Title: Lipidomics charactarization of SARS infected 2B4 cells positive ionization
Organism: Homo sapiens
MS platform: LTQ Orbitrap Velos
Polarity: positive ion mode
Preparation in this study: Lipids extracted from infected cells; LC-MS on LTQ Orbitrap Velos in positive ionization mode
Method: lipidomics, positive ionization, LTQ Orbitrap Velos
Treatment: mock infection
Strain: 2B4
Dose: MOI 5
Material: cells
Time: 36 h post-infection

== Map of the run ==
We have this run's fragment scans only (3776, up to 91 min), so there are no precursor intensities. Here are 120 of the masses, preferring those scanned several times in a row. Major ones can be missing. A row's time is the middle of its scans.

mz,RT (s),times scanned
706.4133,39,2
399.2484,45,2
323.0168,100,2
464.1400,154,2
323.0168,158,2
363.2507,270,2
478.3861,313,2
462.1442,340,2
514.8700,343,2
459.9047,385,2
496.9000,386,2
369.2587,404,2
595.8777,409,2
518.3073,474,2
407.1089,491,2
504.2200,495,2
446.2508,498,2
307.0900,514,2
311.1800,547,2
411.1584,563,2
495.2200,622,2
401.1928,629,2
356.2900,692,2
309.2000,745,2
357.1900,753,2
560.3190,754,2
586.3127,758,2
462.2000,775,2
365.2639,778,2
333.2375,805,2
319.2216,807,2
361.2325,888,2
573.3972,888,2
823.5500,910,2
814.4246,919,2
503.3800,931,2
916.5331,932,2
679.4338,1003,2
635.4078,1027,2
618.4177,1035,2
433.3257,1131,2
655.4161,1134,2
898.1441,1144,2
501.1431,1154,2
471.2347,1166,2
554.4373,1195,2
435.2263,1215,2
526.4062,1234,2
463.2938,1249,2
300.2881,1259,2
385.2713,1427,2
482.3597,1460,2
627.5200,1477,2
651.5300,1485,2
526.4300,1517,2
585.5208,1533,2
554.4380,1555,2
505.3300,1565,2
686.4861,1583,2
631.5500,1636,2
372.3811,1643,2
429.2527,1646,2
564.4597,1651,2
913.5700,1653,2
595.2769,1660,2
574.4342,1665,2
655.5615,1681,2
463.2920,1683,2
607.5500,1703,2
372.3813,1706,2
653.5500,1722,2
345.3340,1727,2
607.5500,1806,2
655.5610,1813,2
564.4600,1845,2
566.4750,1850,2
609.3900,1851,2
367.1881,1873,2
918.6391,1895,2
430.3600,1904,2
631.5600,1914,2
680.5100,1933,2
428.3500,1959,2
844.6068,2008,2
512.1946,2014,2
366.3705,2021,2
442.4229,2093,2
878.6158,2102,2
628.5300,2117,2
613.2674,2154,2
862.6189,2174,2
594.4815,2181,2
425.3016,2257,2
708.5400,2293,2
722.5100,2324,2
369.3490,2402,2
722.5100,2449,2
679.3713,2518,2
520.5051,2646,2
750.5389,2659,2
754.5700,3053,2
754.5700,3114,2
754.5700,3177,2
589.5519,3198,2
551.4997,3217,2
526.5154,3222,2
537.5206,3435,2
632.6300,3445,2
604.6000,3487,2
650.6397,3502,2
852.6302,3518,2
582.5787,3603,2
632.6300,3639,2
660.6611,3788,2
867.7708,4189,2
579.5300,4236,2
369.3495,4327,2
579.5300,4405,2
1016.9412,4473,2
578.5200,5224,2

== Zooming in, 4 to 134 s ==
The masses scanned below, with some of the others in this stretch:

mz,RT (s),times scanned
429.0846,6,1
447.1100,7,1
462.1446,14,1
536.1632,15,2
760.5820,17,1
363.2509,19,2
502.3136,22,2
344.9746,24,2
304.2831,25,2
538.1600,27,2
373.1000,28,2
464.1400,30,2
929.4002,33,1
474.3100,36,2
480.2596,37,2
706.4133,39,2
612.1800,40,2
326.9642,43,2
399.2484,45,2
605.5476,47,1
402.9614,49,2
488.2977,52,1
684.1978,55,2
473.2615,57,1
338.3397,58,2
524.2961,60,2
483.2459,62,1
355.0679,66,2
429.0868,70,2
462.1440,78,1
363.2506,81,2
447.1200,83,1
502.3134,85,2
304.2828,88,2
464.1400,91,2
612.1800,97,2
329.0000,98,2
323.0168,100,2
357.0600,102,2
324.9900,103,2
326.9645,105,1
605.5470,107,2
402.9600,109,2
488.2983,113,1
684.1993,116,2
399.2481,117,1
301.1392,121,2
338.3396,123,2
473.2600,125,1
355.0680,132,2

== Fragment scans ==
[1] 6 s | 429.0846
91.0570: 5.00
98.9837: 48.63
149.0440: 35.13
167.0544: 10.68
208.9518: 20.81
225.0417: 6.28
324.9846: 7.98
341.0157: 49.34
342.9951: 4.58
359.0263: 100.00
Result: Reads as siloxane background ion.

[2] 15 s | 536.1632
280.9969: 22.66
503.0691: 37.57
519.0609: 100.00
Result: Reads as siloxane background ion. A better scan would help confirm this.

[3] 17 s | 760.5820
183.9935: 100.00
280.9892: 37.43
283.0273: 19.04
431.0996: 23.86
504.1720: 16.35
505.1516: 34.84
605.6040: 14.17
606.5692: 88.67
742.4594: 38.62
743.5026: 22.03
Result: Ion formula probably C42H83NO8P+.

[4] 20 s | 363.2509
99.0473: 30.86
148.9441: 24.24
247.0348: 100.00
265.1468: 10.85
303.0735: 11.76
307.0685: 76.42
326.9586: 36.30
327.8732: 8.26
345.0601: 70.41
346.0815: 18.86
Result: Ion formula probably C22H35O4+. Much of the strong signal is not assigned to this ion.

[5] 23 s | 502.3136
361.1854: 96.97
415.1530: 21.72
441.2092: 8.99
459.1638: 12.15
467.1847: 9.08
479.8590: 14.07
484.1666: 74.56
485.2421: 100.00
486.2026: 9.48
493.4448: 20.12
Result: Ion formula probably C29H44NO6+. A better scan would help confirm this. Much of the strong signal is not assigned to this ion.

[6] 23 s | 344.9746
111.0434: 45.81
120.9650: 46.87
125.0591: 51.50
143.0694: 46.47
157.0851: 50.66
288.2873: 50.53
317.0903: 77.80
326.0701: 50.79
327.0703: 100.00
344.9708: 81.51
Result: By mass alone: 143.0694 C7H11O3+, 125.0591 C7H9O2+, 111.0434 C6H7O2+. No confident formula. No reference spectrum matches.

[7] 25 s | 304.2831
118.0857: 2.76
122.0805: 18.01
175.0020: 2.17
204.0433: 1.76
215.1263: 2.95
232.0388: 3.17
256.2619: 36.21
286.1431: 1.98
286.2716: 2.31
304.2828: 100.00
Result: Tentatively N,N-bis(2-hydroxyethyl)tridecan-1-amine oxide, CCCCCCCCCCCCC[N+]([O-])(CCO)CCO or a related isomer (C17H37NO3, [M+H]+). Class: Organonitrogen compounds.
Peak assignments:
  m/z 118.0857 C5H12NO2+
  m/z 122.0805 C4H12NO3+
  m/z 256.2619 C16H34NO+ (CH4O2 lost)
  m/z 286.2716 C17H36NO2+ (H2O lost)
  m/z 304.2828 C17H38NO3+ precursor

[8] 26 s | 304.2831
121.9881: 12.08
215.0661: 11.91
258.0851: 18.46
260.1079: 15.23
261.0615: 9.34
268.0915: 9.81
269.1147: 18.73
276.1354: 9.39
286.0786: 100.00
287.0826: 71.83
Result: Ion formula C17H38NO3+; adduct and structure open. A better scan would help confirm this. Much of the strong signal is not assigned to this ion.

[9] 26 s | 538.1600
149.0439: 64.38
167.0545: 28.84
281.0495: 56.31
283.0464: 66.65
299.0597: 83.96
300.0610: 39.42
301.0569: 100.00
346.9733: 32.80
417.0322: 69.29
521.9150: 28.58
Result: By mass alone: 149.0439 C5H9O5+. No confident formula. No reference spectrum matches.

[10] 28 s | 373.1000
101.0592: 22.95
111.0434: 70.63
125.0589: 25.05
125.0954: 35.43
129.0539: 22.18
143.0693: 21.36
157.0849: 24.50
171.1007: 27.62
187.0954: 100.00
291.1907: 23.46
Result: By mass alone: 171.1007 C9H15O3+, 157.0849 C8H13O3+, 143.0693 C7H11O3+, 129.0539 C6H9O3+, 125.0954 C8H13O+, 125.0589 C7H9O2+, 111.0434 C6H7O2+, 101.0592 C5H9O2+. Tentative formulas, best first: C10H21N4O9S+, score 0.19. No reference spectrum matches.

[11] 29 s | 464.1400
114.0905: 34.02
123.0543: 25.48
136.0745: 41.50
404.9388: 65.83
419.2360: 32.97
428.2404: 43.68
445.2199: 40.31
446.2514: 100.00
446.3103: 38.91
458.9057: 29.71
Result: By mass alone: 123.0543 C6H7N2O+, 114.0905 C6H12NO+. No confident formula. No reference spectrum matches.

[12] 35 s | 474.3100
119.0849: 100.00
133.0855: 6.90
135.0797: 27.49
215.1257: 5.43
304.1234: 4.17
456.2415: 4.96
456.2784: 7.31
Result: By mass alone: 135.0797 C9H11O+, 133.0855 C6H13O3+, 119.0849 C9H11+. No confident formula. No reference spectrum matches.

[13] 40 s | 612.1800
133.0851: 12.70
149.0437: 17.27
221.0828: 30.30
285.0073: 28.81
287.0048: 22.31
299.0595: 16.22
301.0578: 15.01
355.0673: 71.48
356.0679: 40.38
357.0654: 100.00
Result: Reads as siloxane background ion. A better scan would help confirm this.

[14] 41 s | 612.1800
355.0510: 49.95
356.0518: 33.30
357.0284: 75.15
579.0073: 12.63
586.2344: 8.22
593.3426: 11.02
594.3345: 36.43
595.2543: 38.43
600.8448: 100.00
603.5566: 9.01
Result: Reads as siloxane background ion. A better scan would help confirm this.

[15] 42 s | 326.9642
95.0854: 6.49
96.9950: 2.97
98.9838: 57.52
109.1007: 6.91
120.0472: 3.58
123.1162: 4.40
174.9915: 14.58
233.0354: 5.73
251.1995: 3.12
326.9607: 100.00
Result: By mass alone: 123.1162 C9H15+, 109.1007 C8H13+, 95.0854 C7H11+. No confident formula. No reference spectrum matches.

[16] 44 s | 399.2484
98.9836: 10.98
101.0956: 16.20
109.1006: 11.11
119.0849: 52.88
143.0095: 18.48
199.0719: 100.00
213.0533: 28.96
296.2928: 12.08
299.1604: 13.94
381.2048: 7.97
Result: Tentatively Tri(butoxyethyl)phosphate, CCCCOCCOP(=O)(OCCOCCCC)OCCOCCCC (C18H39O7P, [M+H]+). Class: Organic phosphoric acids and derivatives.
Peak assignments:
  m/z 98.9836 H4O4P+
  m/z 101.0956 C6H13O+
  m/z 109.1006 C8H13+
  m/z 119.0849 C9H11+
  m/z 143.0095 C2H8O5P+
  m/z 199.0719 C6H16O5P+
  m/z 299.1604 C12H28O6P+
Candidates for C18H39O7P [M+H]+, with the chance of each:
  Tri(butoxyethyl)phosphate, CCCCOCCOP(=O)(OCCOCCCC)OCCOCCCC: 0.61
  tris[1-(2-methylpropoxy)ethyl] phosphate, CC(C)COC(C)OP(=O)(OC(C)OCC(C)C)OC(C)OCC(C)C: 0.05
  tris[2-(2-methylpropoxy)ethyl] phosphate, CC(C)COCCOP(=O)(OCCOCC(C)C)OCCOCC(C)C: 0.03
  not listed: 0.31

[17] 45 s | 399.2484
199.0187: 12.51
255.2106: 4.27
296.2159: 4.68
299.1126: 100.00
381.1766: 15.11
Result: Ion formula probably C18H40O7P+. A better scan would help confirm this. Much of the strong signal is not assigned to this ion.

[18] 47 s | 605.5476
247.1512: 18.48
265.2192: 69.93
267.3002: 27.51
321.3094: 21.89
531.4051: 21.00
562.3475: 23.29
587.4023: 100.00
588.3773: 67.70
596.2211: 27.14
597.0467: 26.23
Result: Ion formula C39H73O4+; adduct and structure open. A better scan would help confirm this. Much of the strong signal is not assigned to this ion.

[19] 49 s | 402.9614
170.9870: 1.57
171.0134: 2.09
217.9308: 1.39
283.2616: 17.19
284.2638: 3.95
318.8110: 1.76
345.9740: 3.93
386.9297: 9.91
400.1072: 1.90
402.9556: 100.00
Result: Reads as inorganic or metal-containing ion. A better scan would help confirm this.

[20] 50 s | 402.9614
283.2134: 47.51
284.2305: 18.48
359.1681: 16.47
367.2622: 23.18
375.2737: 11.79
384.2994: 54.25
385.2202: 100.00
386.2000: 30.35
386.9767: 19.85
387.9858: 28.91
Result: Reads as inorganic or metal-containing ion. A better scan would help confirm this.

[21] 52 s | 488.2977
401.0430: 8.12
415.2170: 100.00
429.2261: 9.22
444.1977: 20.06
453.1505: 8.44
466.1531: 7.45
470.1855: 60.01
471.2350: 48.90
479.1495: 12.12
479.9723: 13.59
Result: Ion formula probably C28H42NO6+. A better scan would help confirm this. Much of the strong signal is not assigned to this ion.

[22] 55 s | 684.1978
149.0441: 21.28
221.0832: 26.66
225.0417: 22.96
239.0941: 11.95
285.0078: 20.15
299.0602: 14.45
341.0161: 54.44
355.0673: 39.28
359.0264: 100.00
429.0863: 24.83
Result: Reads as siloxane background ion.

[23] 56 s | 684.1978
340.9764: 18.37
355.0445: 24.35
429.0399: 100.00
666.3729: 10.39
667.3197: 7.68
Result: Reads as siloxane background ion. A better scan would help confirm this.

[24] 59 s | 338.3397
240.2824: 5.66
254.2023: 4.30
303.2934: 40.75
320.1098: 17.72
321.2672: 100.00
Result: Ion formula C22H44NO+; adduct and structure open. A better scan would help confirm this. Much of the strong signal is not assigned to this ion.

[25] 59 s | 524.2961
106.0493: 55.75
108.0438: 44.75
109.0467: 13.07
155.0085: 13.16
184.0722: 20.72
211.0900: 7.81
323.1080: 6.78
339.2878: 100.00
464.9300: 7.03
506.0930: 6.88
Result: A weak lead: LPS 18:1, C24H46NO9P, [M+H]+. A better scan would help confirm this.
Peak assignments:
  m/z 106.0493 C3H8NO3+
  m/z 108.0438 C6H6NO+
  m/z 184.0722 C5H15NO4P+
  m/z 339.2878 C21H39O3+

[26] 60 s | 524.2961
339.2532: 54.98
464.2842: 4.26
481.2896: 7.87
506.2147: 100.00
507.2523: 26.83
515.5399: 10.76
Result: Ion formula probably C24H47NO9P+. A better scan would help confirm this. Much of the strong signal is not assigned to this ion.

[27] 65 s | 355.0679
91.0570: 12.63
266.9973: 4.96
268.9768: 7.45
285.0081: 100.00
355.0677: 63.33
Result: Reads as siloxane background ion.

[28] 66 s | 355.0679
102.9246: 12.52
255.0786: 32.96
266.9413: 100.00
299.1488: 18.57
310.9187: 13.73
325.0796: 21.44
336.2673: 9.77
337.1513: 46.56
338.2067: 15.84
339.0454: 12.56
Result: Reads as siloxane background ion. A better scan would help confirm this.

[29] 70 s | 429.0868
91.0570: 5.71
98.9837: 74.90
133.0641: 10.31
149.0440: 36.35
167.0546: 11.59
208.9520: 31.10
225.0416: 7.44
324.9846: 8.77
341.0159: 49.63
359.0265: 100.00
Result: Reads as siloxane background ion.

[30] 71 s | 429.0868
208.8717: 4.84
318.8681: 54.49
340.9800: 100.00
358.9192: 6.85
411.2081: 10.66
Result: Reads as siloxane background ion. A better scan would help confirm this.

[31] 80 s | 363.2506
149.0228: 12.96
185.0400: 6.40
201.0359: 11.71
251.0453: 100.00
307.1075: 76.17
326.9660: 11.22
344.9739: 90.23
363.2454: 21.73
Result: Ion formula probably C22H35O4+. Much of the strong signal is not assigned to this ion.

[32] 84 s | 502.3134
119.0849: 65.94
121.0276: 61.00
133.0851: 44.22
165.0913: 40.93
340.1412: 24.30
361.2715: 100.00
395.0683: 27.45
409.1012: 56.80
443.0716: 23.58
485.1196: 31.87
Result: Ion formula probably C29H44NO6+. A better scan would help confirm this.
Peak assignments:
  m/z 119.0849 C9H11+
  m/z 121.0276 C7H5O2+
  m/z 361.2715 C23H37O3+

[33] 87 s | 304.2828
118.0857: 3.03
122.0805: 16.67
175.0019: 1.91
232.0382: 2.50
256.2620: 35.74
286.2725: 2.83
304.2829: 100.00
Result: Tentatively N,N-bis(2-hydroxyethyl)tridecan-1-amine oxide, CCCCCCCCCCCCC[N+]([O-])(CCO)CCO or a related isomer (C17H37NO3, [M+H]+). Class: Organonitrogen compounds.
Peak assignments:
  m/z 118.0857 C5H12NO2+
  m/z 122.0805 C4H12NO3+
  m/z 256.2620 C16H34NO+ (CH4O2 lost)
  m/z 286.2725 C17H36NO2+ (H2O lost)
  m/z 304.2829 C17H38NO3+ precursor

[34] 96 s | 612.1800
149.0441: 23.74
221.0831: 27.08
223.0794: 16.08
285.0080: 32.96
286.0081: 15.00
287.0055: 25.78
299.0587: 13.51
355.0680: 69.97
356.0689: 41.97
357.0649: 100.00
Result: Reads as siloxane background ion. A better scan would help confirm this.

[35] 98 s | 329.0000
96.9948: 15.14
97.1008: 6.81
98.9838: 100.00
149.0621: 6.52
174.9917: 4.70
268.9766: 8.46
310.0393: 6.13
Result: Ion formula probably C10H14KN2O4S2+.
Peak assignments:
  m/z 96.9948 CH5O3S+
  m/z 97.1008 C7H13+
  m/z 98.9838 C2H4KO2+
  m/z 149.0621 C6H13O2S+
Candidates for C10H14N2O4S2 [M+K]+, with the chance of each:
  sultiame, NS(=O)(=O)c1ccc(N2CCCCS2(=O)=O)cc1: 0.43
  not listed: 0.57

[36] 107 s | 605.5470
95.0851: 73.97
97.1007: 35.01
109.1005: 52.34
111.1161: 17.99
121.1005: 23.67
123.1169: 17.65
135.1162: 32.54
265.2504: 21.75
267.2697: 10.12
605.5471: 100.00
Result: C39H73O4+; most likely C39H74O5 as [M+H-H2O]+. No structure assigned. Class: Glycerolipids.
Peak assignments:
  m/z 95.0851 C7H11+
  m/z 97.1007 C7H13+
  m/z 109.1005 C8H13+
  m/z 111.1161 C8H15+
  m/z 121.1005 C9H13+
  m/z 123.1169 C9H15+
  m/z 135.1162 C10H15+
  m/z 265.2504 C18H33O+
  m/z 605.5471 C39H73O4+ precursor

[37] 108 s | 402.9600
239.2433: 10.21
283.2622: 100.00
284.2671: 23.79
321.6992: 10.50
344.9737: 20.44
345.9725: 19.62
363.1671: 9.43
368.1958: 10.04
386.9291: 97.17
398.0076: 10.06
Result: Reads as inorganic or metal-containing ion.

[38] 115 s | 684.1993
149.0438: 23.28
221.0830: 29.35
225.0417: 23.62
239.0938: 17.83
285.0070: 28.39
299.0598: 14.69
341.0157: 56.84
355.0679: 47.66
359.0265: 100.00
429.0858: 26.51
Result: Reads as siloxane background ion.

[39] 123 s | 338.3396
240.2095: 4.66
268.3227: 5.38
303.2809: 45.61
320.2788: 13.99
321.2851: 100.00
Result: Ion formula C22H44NO+; adduct and structure open. A better scan would help confirm this. Much of the strong signal is not assigned to this ion.

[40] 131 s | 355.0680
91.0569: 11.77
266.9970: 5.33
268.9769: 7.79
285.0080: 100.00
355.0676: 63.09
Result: Reads as siloxane background ion.

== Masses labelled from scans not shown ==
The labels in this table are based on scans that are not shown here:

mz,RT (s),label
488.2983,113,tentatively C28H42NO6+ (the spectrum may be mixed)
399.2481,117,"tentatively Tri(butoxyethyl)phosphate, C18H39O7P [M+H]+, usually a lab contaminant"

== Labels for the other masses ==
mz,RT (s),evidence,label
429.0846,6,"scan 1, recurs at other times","probably a siloxane background ion (perhaps background, or a peak's tail)"
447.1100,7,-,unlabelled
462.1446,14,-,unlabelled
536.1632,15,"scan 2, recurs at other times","probably a siloxane background ion (perhaps background, or a peak's tail)"
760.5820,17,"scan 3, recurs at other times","tentatively C42H83NO8P+ (perhaps background, or a peak's tail)"
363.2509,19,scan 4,tentatively C22H35O4+ (the spectrum may be mixed)
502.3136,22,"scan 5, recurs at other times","tentatively C29H44NO6+ (the spectrum may be mixed) (perhaps background, or a peak's tail)"
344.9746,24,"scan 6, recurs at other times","unlabelled (perhaps background, or a peak's tail)"
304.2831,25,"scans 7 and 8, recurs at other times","tentatively N,N-bis(2-hydroxyethyl)tridecan-1-amine oxide or an isomer, C17H37NO3 [M+H]+, usually a lab contaminant (perhaps background, or a peak's tail)"
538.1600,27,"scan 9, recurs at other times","unlabelled (perhaps background, or a peak's tail)"
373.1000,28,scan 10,unlabelled
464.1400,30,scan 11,unlabelled
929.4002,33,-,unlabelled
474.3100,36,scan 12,unlabelled
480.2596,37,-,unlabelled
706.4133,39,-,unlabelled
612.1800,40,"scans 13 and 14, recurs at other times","probably a siloxane background ion (perhaps background, or a peak's tail)"
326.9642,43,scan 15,unlabelled
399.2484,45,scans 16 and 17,"tentatively Tri(butoxyethyl)phosphate, C18H39O7P [M+H]+, usually a lab contaminant"
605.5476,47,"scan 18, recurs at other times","probably C39H73O4+ (the spectrum may be mixed) (perhaps background, or a peak's tail)"
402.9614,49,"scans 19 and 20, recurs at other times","probably an inorganic or metal-containing ion (perhaps background, or a peak's tail)"
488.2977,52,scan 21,tentatively C28H42NO6+ (the spectrum may be mixed)
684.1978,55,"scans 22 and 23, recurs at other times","probably a siloxane background ion (perhaps background, or a peak's tail)"
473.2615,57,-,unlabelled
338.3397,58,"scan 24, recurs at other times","probably C22H44NO+ (the spectrum may be mixed) (perhaps background, or a peak's tail)"
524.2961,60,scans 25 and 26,"tentatively LPS 18:1, C24H46NO9P [M+H]+"
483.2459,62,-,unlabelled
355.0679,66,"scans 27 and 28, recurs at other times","probably a siloxane background ion (perhaps background, or a peak's tail)"
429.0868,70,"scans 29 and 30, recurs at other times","probably a siloxane background ion (perhaps background, or a peak's tail)"
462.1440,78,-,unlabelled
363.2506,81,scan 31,tentatively C22H35O4+ (the spectrum may be mixed)
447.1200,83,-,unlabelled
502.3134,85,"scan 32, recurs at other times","tentatively C29H44NO6+ (perhaps background, or a peak's tail)"
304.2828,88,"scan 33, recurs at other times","tentatively N,N-bis(2-hydroxyethyl)tridecan-1-amine oxide or an isomer, C17H37NO3 [M+H]+, usually a lab contaminant (perhaps background, or a peak's tail)"
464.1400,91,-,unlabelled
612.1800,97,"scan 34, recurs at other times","probably a siloxane background ion (perhaps background, or a peak's tail)"
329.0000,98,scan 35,tentatively C10H14KN2O4S2+
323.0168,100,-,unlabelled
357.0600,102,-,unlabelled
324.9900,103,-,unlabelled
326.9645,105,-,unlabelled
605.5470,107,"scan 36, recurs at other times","probably C39H74O5 [M+H-H2O]+ (perhaps background, or a peak's tail)"
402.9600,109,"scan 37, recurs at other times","probably an inorganic or metal-containing ion (perhaps background, or a peak's tail)"
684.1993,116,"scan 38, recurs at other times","probably a siloxane background ion (perhaps background, or a peak's tail)"
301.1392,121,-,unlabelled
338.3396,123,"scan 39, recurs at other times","probably C22H44NO+ (the spectrum may be mixed) (perhaps background, or a peak's tail)"
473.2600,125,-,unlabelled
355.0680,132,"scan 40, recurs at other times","probably a siloxane background ion (perhaps background, or a peak's tail)"